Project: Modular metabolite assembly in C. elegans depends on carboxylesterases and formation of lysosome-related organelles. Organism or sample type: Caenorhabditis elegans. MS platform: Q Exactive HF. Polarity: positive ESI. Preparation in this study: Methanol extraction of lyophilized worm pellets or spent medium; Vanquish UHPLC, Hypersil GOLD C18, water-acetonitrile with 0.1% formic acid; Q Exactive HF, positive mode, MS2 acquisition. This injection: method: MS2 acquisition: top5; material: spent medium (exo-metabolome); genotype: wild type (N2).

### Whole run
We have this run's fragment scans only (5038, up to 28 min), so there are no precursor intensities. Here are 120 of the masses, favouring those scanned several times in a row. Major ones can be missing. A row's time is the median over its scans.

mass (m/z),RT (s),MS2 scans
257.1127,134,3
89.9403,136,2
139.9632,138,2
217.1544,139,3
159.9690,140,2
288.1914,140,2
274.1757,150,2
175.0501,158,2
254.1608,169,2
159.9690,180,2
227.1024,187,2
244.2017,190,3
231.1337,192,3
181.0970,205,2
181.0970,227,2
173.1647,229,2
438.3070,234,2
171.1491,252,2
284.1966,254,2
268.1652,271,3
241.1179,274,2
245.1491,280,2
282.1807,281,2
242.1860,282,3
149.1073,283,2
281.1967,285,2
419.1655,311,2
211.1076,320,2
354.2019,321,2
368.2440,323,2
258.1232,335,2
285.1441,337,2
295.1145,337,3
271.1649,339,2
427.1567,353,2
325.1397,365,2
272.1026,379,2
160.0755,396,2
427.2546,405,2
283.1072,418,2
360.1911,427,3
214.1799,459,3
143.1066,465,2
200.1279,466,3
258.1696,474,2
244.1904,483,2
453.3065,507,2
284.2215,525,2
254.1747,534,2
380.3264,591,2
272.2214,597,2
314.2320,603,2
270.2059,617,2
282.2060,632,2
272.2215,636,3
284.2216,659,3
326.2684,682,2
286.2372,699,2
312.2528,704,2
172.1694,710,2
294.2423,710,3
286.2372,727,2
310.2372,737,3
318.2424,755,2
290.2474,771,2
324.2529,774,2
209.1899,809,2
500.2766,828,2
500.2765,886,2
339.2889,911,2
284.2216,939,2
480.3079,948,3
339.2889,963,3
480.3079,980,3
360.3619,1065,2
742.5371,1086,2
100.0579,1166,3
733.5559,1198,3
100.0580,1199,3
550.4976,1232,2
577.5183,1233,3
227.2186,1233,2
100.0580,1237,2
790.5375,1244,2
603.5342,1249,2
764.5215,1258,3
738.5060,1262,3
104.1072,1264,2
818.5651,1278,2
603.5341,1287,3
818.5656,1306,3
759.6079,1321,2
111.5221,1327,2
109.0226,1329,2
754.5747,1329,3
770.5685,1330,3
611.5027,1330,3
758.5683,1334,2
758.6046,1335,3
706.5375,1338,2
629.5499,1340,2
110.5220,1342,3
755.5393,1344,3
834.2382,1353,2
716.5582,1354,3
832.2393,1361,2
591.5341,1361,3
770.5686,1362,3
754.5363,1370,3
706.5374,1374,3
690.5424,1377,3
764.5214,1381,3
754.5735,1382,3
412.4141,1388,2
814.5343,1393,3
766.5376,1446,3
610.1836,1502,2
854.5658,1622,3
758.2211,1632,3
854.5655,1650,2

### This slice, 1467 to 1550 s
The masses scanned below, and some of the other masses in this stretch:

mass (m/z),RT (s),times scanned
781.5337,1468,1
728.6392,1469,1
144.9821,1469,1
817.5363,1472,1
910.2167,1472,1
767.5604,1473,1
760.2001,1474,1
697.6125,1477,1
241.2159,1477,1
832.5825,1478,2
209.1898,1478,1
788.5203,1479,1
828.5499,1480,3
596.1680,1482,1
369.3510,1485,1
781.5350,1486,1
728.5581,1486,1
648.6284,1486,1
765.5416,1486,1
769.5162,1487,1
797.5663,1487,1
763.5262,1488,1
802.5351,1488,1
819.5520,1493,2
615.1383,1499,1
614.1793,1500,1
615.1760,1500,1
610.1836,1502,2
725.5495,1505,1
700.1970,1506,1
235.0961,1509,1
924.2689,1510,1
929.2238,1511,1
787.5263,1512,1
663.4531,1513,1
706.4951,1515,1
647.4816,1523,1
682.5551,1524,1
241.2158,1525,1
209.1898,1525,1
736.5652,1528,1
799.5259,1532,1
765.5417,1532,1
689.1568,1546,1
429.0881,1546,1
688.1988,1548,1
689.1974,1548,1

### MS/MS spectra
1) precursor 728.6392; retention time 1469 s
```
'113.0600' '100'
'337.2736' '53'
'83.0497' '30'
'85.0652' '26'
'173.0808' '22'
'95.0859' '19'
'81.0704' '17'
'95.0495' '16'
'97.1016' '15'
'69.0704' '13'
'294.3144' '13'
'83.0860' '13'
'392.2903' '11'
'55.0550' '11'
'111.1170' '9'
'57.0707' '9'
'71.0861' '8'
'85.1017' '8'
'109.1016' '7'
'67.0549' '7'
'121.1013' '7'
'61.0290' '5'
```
Best ion formula, uncertain: C43H86NO7+.
Annotated peaks:
- m/z 173.0808 C8H13O4+
- m/z 121.1013 C9H13+
- m/z 113.0600 C6H9O2+
- m/z 111.1170 C8H15+
- m/z 109.1016 C8H13+
- m/z 97.1016 C7H13+
- m/z 95.0859 C7H11+
- m/z 95.0495 C6H7O+
- m/z 85.1017 C6H13+
- m/z 85.0652 C5H9O+
- m/z 83.0860 C6H11+
- m/z 83.0497 C5H7O+
- m/z 81.0704 C6H9+
- m/z 71.0861 C5H11+
- m/z 69.0704 C5H9+
- m/z 67.0549 C5H7+
- m/z 61.0290 C2H5O2+
- m/z 57.0707 C4H9+
- m/z 55.0550 C4H7+

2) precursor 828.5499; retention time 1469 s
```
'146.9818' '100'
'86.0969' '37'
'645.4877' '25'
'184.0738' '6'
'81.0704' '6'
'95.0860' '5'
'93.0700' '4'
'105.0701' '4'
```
Ion C46H80NNaO8P+, likely [M+Na]+ of C46H80NO8P; structure open.
Annotated peaks:
- m/z 146.9818 C2H5NaO4P+
- m/z 105.0701 C8H9+
- m/z 95.0860 C7H11+
- m/z 93.0700 C7H9+
- m/z 86.0969 C5H12N+
- m/z 81.0704 C6H9+

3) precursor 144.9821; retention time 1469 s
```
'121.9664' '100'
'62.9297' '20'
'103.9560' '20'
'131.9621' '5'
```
Likely inorganic or metal-containing ion.

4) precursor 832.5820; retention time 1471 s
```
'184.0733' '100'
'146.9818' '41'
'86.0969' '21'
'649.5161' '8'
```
Best ion formula, uncertain: C46H84NNaO8P+.
Annotated peaks:
- m/z 146.9818 C2H5NaO4P+
- m/z 86.0969 C5H12N+

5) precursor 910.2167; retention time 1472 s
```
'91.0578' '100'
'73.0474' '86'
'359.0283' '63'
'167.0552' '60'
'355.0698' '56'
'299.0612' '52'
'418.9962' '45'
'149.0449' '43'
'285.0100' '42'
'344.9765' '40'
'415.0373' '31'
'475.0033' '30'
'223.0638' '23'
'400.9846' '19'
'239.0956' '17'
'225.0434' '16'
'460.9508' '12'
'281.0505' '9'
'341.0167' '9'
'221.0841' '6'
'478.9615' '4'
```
Likely siloxane background ion.

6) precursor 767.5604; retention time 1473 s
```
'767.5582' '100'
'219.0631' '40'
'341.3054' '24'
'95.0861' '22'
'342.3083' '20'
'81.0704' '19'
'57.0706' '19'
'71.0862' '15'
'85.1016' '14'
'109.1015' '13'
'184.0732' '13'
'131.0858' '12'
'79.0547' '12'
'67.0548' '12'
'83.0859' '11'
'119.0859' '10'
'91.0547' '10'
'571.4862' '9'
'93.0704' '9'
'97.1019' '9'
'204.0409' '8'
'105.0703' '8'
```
By mass alone: 131.0858 C10H11+, 119.0859 C9H11+, 109.1015 C8H13+, 105.0703 C8H9+, 97.1019 C7H13+, 95.0861 C7H11+, 93.0704 C7H9+, 91.0547 C7H7+, 85.1016 C6H13+, 83.0859 C6H11+, 81.0704 C6H9+, 79.0547 C6H7+, 71.0862 C5H11+, 67.0548 C5H7+. No confident formula. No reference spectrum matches.

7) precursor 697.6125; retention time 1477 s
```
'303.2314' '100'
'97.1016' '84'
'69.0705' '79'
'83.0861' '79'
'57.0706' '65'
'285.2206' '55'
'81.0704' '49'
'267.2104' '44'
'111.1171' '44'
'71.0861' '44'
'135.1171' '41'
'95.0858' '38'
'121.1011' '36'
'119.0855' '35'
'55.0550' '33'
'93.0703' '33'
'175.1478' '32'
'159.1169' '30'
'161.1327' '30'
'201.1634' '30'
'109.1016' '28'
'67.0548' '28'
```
By mass alone: 161.1327 C12H17+, 159.1169 C12H15+, 135.1171 C10H15+, 121.1011 C9H13+, 119.0855 C9H11+, 111.1171 C8H15+, 109.1016 C8H13+, 97.1016 C7H13+, 95.0858 C7H11+, 93.0703 C7H9+, 83.0861 C6H11+, 81.0704 C6H9+, 71.0861 C5H11+, 69.0705 C5H9+, 67.0548 C5H7+. No confident formula. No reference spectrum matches.

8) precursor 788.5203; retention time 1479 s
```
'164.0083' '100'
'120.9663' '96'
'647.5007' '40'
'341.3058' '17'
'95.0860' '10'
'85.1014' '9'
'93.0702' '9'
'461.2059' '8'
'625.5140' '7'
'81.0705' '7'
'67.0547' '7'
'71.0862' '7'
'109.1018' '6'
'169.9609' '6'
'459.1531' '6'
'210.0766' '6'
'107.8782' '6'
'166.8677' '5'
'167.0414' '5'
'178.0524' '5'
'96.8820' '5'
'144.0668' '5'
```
Ion C43H76NNaO8P+, likely [M+Na]+ of C43H76NO8P; structure open.

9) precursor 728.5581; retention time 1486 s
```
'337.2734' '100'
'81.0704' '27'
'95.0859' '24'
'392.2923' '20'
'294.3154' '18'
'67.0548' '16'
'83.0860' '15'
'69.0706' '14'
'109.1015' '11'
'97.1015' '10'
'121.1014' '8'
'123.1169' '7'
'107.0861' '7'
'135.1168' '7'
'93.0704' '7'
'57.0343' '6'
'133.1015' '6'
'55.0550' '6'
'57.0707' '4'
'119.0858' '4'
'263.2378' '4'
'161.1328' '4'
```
The ion is C41H79NO7P+. Likely class: Glycerophospholipids.
Annotated peaks:
- m/z 392.2923 C20H43NO4P+
- m/z 263.2378 C18H31O+
- m/z 161.1328 C12H17+
- m/z 135.1168 C10H15+
- m/z 133.1015 C10H13+
- m/z 123.1169 C9H15+
- m/z 121.1014 C9H13+
- m/z 119.0858 C9H11+
- m/z 109.1015 C8H13+
- m/z 107.0861 C8H11+
- m/z 97.1015 C7H13+
- m/z 95.0859 C7H11+
- m/z 93.0704 C7H9+
- m/z 83.0860 C6H11+
- m/z 81.0704 C6H9+
- m/z 69.0706 C5H9+
- m/z 67.0548 C5H7+
- m/z 57.0707 C4H9+
- m/z 57.0343 C3H5O+
- m/z 55.0550 C4H7+

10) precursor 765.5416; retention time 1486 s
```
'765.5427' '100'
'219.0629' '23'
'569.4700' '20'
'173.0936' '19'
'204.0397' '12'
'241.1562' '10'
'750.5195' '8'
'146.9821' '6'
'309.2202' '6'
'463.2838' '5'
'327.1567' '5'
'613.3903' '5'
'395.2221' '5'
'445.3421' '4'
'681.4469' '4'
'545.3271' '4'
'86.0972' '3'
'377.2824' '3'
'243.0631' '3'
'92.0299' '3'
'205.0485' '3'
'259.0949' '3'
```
By mass alone: 86.0972 C5H12N+. No confident formula. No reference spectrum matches.

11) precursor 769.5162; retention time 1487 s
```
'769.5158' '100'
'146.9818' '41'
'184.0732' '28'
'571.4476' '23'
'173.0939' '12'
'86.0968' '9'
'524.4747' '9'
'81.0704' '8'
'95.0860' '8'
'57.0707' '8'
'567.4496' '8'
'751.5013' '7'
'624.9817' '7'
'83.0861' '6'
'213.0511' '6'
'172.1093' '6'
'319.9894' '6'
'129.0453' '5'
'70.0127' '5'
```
By mass alone: 129.0453 C8H5N2+, 95.0860 C7H11+, 86.0968 C5H12N+, 83.0861 C6H11+, 81.0704 C6H9+. No confident formula. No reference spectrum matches.

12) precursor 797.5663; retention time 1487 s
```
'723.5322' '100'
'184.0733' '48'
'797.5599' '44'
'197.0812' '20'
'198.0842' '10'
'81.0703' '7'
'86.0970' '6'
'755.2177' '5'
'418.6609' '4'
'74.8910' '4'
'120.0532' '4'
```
By mass alone: 86.0970 C5H12N+, 81.0703 C6H9+. No confident formula. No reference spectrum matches.

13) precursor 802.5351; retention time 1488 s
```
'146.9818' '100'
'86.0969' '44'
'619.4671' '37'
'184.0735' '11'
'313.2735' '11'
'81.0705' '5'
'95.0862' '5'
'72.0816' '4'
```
Probably PC 36:5, C44H78NO8P, as [M+Na]+.
Annotated peaks:
- m/z 146.9818 C2H5NaO4P+
- m/z 95.0862 C7H11+
- m/z 86.0969 C5H12N+
- m/z 81.0705 C6H9+
- m/z 72.0816 C4H10N+

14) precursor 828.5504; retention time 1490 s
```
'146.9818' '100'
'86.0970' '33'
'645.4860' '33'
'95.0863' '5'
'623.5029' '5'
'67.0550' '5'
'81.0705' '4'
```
Ion C46H80NNaO8P+, likely [M+Na]+ of C46H80NO8P; structure open.
Annotated peaks:
- m/z 146.9818 C2H5NaO4P+
- m/z 95.0863 C7H11+
- m/z 86.0970 C5H12N+
- m/z 81.0705 C6H9+
- m/z 67.0550 C5H7+

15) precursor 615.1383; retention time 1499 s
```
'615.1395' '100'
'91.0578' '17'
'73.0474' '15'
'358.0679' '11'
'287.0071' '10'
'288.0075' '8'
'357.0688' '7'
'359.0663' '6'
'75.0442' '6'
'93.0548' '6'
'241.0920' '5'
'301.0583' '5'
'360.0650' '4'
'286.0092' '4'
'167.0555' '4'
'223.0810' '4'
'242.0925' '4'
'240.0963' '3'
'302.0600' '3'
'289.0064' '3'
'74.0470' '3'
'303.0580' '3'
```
By mass alone: 93.0548 C3H9O3+, 75.0442 C3H7O2+. No confident formula. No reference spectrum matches.

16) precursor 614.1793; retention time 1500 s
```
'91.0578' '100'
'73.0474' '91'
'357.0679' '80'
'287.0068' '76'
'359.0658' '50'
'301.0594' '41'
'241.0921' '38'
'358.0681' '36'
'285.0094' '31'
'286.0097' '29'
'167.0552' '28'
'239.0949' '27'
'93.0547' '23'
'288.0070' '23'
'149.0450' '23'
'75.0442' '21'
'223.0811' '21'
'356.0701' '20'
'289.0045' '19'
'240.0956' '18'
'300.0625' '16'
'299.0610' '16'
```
By mass alone: 149.0450 C5H9O5+, 93.0547 C3H9O3+, 75.0442 C3H7O2+. No confident formula. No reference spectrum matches.

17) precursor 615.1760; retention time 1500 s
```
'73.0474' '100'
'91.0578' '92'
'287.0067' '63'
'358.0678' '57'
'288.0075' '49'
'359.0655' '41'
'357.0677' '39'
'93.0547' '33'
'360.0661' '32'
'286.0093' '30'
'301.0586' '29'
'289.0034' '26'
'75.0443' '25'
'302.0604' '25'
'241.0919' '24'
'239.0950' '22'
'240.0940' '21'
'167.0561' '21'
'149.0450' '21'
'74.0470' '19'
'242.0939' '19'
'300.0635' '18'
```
By mass alone: 149.0450 C5H9O5+, 93.0547 C3H9O3+, 75.0443 C3H7O2+. No confident formula. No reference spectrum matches.

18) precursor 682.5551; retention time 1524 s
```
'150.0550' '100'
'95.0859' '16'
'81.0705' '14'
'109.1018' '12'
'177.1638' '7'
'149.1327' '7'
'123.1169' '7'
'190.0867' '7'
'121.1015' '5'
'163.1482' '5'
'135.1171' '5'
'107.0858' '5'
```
Ranked ion formulas (unconfirmed): C47H72NO2+ 0.76. The first would be C47H68O2 as [M+NH4]+. If C47H72NO2+: fragment formulas: 190.0867 C11H12NO2+, 177.1638 C13H21+, 163.1482 C12H19+, 150.0550 C8H8NO2+, 149.1327 C11H17+, 135.1171 C10H15+, 123.1169 C9H15+, 121.1015 C9H13+, 109.1018 C8H13+, 107.0858 C8H11+, 95.0859 C7H11+, 81.0705 C6H9+. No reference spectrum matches.

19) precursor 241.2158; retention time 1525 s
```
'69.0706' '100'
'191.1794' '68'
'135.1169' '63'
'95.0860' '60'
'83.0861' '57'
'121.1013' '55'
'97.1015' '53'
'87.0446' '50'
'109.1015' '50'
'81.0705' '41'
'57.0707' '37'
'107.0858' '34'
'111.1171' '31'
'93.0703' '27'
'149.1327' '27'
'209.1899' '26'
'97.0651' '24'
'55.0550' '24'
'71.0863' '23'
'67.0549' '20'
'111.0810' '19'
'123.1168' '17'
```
Ion C15H29O2+, likely [M+H]+ of C15H28O2; structure open.
Annotated peaks:
- m/z 209.1899 C14H25O+ loss of CH4O
- m/z 191.1794 C14H23+
- m/z 123.1168 C9H15+
- m/z 121.1013 C9H13+
- m/z 111.1171 C8H15+
- m/z 111.0810 C7H11O+
- m/z 109.1015 C8H13+
- m/z 107.0858 C8H11+
- m/z 97.1015 C7H13+
- m/z 97.0651 C6H9O+
- m/z 95.0860 C7H11+
- m/z 93.0703 C7H9+
- m/z 87.0446 C4H7O2+
- m/z 83.0861 C6H11+
- m/z 81.0705 C6H9+
- m/z 71.0863 C5H11+
- m/z 69.0706 C5H9+
- m/z 67.0549 C5H7+
- m/z 57.0707 C4H9+
- m/z 55.0550 C4H7+

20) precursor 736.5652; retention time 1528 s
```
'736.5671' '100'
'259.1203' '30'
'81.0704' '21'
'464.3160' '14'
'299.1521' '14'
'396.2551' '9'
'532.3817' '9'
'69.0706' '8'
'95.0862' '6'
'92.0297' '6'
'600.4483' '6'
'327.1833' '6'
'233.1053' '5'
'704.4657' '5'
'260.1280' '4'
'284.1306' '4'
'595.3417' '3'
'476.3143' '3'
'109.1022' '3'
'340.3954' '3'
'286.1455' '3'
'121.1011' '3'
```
By mass alone: 121.1011 C9H13+, 95.0862 C7H11+, 81.0704 C6H9+, 69.0706 C5H9+. No confident formula. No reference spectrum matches.

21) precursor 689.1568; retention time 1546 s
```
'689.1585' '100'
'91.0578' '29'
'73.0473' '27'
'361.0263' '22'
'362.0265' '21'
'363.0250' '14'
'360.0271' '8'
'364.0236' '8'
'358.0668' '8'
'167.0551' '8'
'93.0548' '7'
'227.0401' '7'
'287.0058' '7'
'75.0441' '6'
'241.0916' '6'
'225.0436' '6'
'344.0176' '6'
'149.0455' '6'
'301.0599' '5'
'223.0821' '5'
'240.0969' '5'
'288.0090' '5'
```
By mass alone: 93.0548 C3H9O3+, 75.0441 C3H7O2+. No confident formula. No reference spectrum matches.

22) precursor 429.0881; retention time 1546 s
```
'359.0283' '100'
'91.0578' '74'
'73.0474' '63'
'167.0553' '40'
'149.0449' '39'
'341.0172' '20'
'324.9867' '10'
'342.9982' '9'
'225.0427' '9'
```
Likely siloxane background ion.

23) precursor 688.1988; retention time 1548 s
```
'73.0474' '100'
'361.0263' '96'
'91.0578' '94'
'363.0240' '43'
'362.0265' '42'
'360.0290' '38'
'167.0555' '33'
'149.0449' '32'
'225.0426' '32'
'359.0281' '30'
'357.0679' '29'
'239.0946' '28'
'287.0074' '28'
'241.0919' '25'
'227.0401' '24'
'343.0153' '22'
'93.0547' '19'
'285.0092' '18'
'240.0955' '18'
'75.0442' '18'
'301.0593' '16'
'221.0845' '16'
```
By mass alone: 149.0449 C5H9O5+, 93.0547 C3H9O3+, 75.0442 C3H7O2+. No confident formula. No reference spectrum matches.

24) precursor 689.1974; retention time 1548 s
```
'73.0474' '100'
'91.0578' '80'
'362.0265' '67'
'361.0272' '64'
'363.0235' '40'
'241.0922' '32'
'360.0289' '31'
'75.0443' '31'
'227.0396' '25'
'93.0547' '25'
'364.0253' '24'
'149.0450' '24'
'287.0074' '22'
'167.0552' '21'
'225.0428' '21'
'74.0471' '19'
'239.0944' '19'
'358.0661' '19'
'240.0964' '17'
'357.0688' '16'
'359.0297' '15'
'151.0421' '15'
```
By mass alone: 149.0450 C5H9O5+, 93.0547 C3H9O3+, 75.0443 C3H7O2+. No confident formula. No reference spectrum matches.

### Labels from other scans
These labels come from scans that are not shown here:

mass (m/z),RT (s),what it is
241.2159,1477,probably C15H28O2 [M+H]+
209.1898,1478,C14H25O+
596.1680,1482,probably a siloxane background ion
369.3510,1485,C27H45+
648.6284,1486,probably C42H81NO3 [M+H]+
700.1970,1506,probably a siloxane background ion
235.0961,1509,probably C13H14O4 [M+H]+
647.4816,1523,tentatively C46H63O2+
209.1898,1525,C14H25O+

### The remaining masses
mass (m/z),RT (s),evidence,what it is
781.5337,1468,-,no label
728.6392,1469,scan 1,tentatively C43H86NO7+
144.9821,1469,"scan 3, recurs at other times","probably an inorganic or metal-containing ion (perhaps background, or a peak's tail)"
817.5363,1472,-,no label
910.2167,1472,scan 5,probably a siloxane background ion
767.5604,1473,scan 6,no label
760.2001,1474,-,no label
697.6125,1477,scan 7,no label
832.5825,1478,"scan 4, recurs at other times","tentatively C46H84NNaO8P+ (perhaps background, or a peak's tail)"
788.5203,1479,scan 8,probably C43H76NO8P [M+Na]+
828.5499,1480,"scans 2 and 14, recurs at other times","probably C46H80NO8P [M+Na]+ (perhaps background, or a peak's tail)"
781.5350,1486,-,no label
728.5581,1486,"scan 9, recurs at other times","C41H79NO7P+ (perhaps background, or a peak's tail)"
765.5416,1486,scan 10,no label
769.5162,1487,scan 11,no label
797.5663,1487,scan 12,no label
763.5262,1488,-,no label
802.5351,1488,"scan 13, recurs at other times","likely PC 36:5, C44H78NO8P [M+Na]+ (perhaps background, or a peak's tail)"
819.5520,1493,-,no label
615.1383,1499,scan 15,no label
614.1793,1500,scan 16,no label
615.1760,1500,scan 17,no label
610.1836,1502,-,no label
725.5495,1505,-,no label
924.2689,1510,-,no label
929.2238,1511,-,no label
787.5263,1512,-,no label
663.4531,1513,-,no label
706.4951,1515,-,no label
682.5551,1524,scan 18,no label
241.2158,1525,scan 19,probably C15H28O2 [M+H]+
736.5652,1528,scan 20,no label
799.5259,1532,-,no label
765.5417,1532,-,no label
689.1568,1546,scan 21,no label
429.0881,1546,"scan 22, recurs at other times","probably a siloxane background ion (perhaps background, or a peak's tail)"
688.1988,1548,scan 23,no label
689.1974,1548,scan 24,no label